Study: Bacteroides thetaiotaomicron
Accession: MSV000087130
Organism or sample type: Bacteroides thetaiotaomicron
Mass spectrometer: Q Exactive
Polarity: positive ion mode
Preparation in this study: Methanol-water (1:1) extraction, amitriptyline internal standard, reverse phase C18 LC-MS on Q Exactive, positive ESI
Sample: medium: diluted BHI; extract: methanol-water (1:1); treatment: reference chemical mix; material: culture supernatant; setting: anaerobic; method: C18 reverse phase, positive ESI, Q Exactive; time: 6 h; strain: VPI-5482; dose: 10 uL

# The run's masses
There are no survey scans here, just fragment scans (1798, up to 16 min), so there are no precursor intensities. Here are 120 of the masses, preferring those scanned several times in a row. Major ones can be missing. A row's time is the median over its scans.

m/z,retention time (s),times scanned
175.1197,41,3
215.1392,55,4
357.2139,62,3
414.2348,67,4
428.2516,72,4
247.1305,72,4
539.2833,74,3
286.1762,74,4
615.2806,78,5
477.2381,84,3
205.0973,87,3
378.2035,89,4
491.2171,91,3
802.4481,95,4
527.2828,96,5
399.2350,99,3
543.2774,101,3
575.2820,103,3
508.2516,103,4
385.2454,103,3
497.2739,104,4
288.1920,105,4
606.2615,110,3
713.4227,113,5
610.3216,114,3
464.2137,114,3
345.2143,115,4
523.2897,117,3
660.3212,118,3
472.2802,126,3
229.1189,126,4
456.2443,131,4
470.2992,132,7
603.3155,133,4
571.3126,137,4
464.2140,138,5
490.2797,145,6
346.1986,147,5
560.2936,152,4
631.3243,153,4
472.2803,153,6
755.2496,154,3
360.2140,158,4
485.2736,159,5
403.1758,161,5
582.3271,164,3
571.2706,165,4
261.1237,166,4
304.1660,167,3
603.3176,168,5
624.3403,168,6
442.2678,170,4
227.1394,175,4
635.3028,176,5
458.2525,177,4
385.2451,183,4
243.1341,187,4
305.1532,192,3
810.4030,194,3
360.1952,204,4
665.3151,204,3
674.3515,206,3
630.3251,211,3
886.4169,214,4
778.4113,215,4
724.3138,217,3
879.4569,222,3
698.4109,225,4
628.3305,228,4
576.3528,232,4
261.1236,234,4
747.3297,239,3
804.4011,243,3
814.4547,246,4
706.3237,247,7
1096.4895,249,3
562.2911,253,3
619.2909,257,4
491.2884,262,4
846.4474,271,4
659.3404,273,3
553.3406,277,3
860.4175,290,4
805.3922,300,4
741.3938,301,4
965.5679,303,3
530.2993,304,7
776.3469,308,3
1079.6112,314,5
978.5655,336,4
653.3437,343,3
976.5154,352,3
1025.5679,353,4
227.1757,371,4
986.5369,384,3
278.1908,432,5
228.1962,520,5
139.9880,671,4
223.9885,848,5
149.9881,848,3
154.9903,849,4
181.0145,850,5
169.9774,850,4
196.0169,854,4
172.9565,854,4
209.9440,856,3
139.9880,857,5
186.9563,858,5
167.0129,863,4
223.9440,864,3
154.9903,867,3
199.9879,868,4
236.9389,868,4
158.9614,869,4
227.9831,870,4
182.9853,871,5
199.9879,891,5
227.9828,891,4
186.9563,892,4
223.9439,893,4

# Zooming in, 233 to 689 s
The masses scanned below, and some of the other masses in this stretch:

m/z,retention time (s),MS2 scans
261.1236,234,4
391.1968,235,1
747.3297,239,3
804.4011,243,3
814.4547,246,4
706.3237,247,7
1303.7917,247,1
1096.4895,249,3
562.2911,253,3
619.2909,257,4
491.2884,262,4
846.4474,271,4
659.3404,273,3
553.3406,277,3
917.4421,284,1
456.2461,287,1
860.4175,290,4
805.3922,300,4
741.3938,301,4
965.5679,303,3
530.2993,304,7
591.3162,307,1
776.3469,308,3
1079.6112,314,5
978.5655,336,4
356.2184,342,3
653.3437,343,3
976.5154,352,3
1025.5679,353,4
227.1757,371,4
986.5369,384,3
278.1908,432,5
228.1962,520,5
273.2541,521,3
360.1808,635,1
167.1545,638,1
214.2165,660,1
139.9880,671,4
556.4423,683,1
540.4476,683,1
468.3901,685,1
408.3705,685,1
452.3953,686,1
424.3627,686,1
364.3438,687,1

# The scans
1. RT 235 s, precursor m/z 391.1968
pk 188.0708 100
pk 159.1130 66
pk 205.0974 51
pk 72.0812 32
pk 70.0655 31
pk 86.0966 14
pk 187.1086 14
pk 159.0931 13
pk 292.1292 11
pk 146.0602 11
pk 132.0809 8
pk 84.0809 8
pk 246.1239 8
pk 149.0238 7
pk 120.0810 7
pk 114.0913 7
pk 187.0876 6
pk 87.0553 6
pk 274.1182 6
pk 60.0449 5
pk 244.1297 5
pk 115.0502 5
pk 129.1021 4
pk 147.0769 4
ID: C19H27N4O5+; most likely C19H26N4O5 as [M+H]+. No structure assigned. Confidence 0.99.
Annotated peaks:
- m/z 60.0449 C2H6NO+
- m/z 70.0655 C4H8N+
- m/z 72.0812 C4H10N+
- m/z 84.0809 C5H10N+
- m/z 86.0966 C5H12N+
- m/z 87.0553 C3H7N2O+
- m/z 114.0913 C6H12NO+
- m/z 115.0502 C4H7N2O2+
- m/z 120.0810 C8H10N+
- m/z 129.1021 C6H13N2O+
- m/z 132.0809 C9H10N+
- m/z 146.0602 C9H8NO+
- m/z 149.0238 C8H5O3+
- m/z 159.1130 C7H15N2O2+
- m/z 187.0876 C11H11N2O+
- m/z 187.1086 C8H15N2O3+
- m/z 188.0708 C11H10NO2+
- m/z 205.0974 C11H13N2O2+
- m/z 244.1297 C10H18N3O4+
- m/z 246.1239 C13H16N3O2+
- m/z 274.1182 C14H16N3O3+
- m/z 292.1292 C14H18N3O4+
Possible structures for C19H26N4O5 [M+H]+ (probability):
- CC(C)C(N)C(=O)NC(CO)C(=O)NC(Cc1c[nH]c2ccccc12)C(=O)O: 21%
- CC(C)C(NC(=O)C(N)CO)C(=O)NC(Cc1c[nH]c2ccccc12)C(=O)O: 3%
- something else: 76%

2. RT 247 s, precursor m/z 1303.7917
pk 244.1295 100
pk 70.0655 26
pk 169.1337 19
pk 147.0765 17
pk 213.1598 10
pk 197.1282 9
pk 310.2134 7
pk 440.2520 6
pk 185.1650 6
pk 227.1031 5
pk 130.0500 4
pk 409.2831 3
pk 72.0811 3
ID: By mass alone: 169.1337 C9H17N2O+, 147.0765 C5H11N2O3+, 70.0655 C4H8N+. No confident formula. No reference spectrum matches.

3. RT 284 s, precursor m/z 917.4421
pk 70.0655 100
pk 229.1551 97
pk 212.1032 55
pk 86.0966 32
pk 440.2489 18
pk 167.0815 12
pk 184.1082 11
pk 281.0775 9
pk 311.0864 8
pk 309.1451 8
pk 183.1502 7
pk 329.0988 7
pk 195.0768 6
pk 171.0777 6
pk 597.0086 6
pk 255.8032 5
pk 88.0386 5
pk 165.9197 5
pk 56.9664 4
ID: By mass alone: 167.0815 C8H11N2O2+, 86.0966 C5H12N+, 70.0655 C4H8N+. No confident formula. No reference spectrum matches.

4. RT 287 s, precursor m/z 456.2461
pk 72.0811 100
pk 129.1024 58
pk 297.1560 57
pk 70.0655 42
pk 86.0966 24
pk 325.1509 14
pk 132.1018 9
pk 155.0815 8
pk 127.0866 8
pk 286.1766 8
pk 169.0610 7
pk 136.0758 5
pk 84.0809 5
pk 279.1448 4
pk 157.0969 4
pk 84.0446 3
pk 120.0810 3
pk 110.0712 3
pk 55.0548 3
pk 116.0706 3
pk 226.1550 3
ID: C20H34N5O7+; most likely C20H33N5O7 as [M+H]+. No structure assigned. Confidence 0.75.
Annotated peaks:
- m/z 70.0655 C4H8N+
- m/z 72.0811 C4H10N+
- m/z 84.0809 C5H10N+
- m/z 86.0966 C5H12N+
- m/z 127.0866 C6H11N2O+
- m/z 129.1024 C6H13N2O+
- m/z 132.1018 C6H14NO2+
- m/z 136.0758 C8H10NO+
- m/z 155.0815 C7H11N2O2+
- m/z 169.0610 C7H9N2O3+
- m/z 286.1766 C13H24N3O4+
- m/z 297.1560 C13H21N4O4+
- m/z 325.1509 C14H21N4O5+

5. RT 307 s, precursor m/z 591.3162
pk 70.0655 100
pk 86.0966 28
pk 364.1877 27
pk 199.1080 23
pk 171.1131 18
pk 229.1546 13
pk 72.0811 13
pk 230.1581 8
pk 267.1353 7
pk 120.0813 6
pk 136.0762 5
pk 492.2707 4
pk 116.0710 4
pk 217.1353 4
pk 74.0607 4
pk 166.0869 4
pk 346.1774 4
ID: By mass alone: 171.1131 C8H15N2O2+, 120.0813 C8H10N+, 86.0966 C5H12N+, 72.0811 C4H10N+, 70.0655 C4H8N+. No confident formula. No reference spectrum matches.

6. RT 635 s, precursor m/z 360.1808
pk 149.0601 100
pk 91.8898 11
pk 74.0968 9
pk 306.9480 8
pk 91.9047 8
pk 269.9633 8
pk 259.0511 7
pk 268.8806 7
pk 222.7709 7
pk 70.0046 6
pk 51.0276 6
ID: Tentative composition C20H26NO5+. Confidence 0.81.
Annotated peaks:
- m/z 74.0968 C4H12N+
- m/z 149.0601 C9H9O2+

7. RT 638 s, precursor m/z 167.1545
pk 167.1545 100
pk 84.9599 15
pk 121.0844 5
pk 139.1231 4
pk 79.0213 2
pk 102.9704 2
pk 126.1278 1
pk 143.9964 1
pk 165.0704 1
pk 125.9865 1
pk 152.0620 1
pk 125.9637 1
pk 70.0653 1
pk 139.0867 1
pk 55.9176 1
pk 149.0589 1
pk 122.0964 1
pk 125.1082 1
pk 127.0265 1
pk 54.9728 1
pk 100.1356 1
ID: Tentative composition C10H19N2+. The call may need more than this one scan.

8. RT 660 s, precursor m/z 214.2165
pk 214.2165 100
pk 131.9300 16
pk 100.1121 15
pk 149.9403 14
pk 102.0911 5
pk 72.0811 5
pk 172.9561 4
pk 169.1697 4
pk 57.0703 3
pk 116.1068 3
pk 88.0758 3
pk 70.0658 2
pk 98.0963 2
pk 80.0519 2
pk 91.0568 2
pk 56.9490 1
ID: C13H28NO+; most likely C13H27NO as [M+H]+. No structure assigned.

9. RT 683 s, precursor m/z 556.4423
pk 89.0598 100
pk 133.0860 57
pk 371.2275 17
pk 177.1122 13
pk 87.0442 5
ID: [M+NH4]+ of C28H58O9; probably Octaethylene glycol monododecyl ether, CCCCCCCCCCCCOCCOCCOCCOCCOCCOCCOCCOCCO or a near isomer. Confidence 0.74. Likely class: Organooxygen compounds.
Annotated peaks:
- m/z 87.0442 C4H7O2+
- m/z 89.0598 C4H9O2+
- m/z 133.0860 C6H13O3+
- m/z 177.1122 C8H17O4+
- m/z 371.2275 C16H35O9+

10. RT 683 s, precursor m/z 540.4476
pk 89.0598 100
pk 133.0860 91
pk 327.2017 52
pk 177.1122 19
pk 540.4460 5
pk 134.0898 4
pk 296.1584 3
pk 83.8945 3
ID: Tentatively CCCCCCCCCCCCCCOCCOCCOCCOCCOCCOCCOCCO or a related isomer (C28H58O8, [M+NH4]+). Confidence 0.61. Likely class: Organooxygen compounds.
Annotated peaks:
- m/z 327.2017 C14H31O8+
- m/z 540.4460 C28H62NO8+ precursor

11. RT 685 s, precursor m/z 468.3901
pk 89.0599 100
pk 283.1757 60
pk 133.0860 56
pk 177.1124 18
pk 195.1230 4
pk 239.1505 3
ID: C24H54NO7+; most likely C24H50O7 as [M+NH4]+. No structure assigned. Confidence 0.84. Likely class: Organooxygen compounds.
Annotated peaks:
- m/z 195.1230 C8H19O5+
- m/z 283.1757 C12H27O7+
Possible structures for C24H50O7 [M+NH4]+ (probability):
- Hexaethylene glycol monododecyl ether, CCCCCCCCCCCCOCCOCCOCCOCCOCCOCCO: 38%
- CCCCCCCCCCC(C)OCCOCCOCCOCCOCCOCCO (in silico): 5%
- something else: 57%

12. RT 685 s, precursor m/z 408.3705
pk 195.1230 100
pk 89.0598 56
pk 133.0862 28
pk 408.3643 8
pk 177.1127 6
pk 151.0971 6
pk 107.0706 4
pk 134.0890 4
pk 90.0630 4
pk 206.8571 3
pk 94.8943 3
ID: Tentatively 2-[2-[2-(2-tetradecoxyethoxy)ethoxy]ethoxy]ethanol, CCCCCCCCCCCCCCOCCOCCOCCOCCO or a related isomer (C22H46O5, [M+NH4]+). Confidence 0.63. Likely class: Organooxygen compounds.
Annotated peaks:
- m/z 151.0971 C6H15O4+
- m/z 195.1230 C8H19O5+
- m/z 408.3643 C22H50NO5+ precursor

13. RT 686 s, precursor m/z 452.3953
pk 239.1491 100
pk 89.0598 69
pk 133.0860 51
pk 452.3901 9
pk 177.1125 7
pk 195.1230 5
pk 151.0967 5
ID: [M+NH4]+ of C24H50O6; probably CCCCCCCCCCCCCCOCCOCCOCCOCCOCCO or a near isomer. Confidence 0.75. Likely class: Organooxygen compounds.
Annotated peaks:
- m/z 151.0967 C6H15O4+
- m/z 195.1230 C8H19O5+
- m/z 239.1491 C10H23O6+
- m/z 452.3901 C24H54NO6+ precursor

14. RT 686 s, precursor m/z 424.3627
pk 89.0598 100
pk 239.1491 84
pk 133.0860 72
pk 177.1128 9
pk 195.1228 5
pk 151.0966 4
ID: [M+NH4]+ of C22H46O6; probably Laureth-5, CCCCCCCCCCCCOCCOCCOCCOCCOCCO or a near isomer. Confidence 0.77. Likely class: Organooxygen compounds.
Annotated peaks:
- m/z 151.0966 C6H15O4+
- m/z 195.1228 C8H19O5+
- m/z 239.1491 C10H23O6+
Possible structures for C22H46O6 [M+NH4]+ (probability):
- Laureth-5, CCCCCCCCCCCCOCCOCCOCCOCCOCCO: 49%
- CCCCCCCCCCC(C)OCCOCCOCCOCCOCCO: 17%
- CCCCCCCCCC(CC)OCCOCCOCCOCCOCCO: 9%
- CCCCCCCC(CCCC)OCCOCCOCCOCCOCCO: 4%
- something else: 21%

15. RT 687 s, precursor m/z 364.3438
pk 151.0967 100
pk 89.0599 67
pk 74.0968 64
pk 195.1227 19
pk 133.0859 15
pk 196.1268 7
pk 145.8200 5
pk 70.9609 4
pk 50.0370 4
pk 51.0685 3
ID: Tentative composition C20H46NO4+. Confidence 0.80.
Annotated peaks:
- m/z 151.0967 C6H15O4+

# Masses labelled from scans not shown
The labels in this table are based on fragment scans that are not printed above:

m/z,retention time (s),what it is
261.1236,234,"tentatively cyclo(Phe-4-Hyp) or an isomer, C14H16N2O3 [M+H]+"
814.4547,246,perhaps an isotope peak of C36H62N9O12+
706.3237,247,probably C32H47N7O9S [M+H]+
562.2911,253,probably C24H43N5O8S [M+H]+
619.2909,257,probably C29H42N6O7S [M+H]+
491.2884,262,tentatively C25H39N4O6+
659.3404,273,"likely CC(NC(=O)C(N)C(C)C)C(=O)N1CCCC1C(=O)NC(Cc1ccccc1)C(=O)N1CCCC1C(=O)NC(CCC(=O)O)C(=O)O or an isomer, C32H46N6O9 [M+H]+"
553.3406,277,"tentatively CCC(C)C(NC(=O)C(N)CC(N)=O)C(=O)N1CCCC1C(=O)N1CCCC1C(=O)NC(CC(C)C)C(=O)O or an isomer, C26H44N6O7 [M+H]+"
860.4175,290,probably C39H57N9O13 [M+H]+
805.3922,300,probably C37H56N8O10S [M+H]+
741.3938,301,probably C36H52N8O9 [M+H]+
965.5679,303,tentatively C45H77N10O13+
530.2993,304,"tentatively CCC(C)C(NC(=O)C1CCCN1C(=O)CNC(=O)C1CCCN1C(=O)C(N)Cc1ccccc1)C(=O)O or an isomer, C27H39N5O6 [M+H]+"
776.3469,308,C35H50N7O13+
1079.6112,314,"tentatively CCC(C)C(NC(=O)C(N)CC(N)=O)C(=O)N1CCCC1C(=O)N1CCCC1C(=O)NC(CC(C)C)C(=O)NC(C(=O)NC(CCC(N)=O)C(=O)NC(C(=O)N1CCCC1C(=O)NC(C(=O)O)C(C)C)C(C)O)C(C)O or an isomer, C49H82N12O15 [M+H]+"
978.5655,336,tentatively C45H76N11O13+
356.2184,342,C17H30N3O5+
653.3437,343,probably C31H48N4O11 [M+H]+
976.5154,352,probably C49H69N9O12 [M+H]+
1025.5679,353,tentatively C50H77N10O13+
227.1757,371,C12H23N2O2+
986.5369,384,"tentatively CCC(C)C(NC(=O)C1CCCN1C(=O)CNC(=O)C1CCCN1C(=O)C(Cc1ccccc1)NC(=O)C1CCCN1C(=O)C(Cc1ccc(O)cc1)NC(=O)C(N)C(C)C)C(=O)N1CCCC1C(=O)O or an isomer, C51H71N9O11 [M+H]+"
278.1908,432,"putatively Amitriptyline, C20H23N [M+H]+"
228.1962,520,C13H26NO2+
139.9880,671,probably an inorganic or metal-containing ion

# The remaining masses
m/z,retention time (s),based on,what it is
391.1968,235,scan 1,probably C19H26N4O5 [M+H]+
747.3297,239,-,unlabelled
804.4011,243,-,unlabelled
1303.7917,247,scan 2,unlabelled
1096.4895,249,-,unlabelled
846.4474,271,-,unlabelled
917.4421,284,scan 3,unlabelled
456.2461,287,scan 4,probably C20H33N5O7 [M+H]+
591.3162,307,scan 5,unlabelled
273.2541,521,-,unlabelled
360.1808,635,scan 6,tentatively C20H26NO5+
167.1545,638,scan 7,tentatively C10H19N2+
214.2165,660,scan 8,probably C13H27NO [M+H]+
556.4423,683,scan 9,"likely Octaethylene glycol monododecyl ether or an isomer, C28H58O9 [M+NH4]+, usually a lab contaminant"
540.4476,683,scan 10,"tentatively CCCCCCCCCCCCCCOCCOCCOCCOCCOCCOCCOCCO or an isomer, C28H58O8 [M+NH4]+, usually a lab contaminant"
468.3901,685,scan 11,"probably C24H50O7 [M+NH4]+, in a PEG-type series, so probably a contaminant"
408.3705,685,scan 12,"tentatively 2-[2-[2-(2-tetradecoxyethoxy)ethoxy]ethoxy]ethanol or an isomer, C22H46O5 [M+NH4]+, usually a lab contaminant"
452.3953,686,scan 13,"likely CCCCCCCCCCCCCCOCCOCCOCCOCCOCCO or an isomer, C24H50O6 [M+NH4]+, usually a lab contaminant"
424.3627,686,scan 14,"likely Laureth-5 or an isomer, C22H46O6 [M+NH4]+, usually a lab contaminant"
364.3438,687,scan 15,"tentatively C20H46NO4+, in a PEG-type series, so probably a contaminant"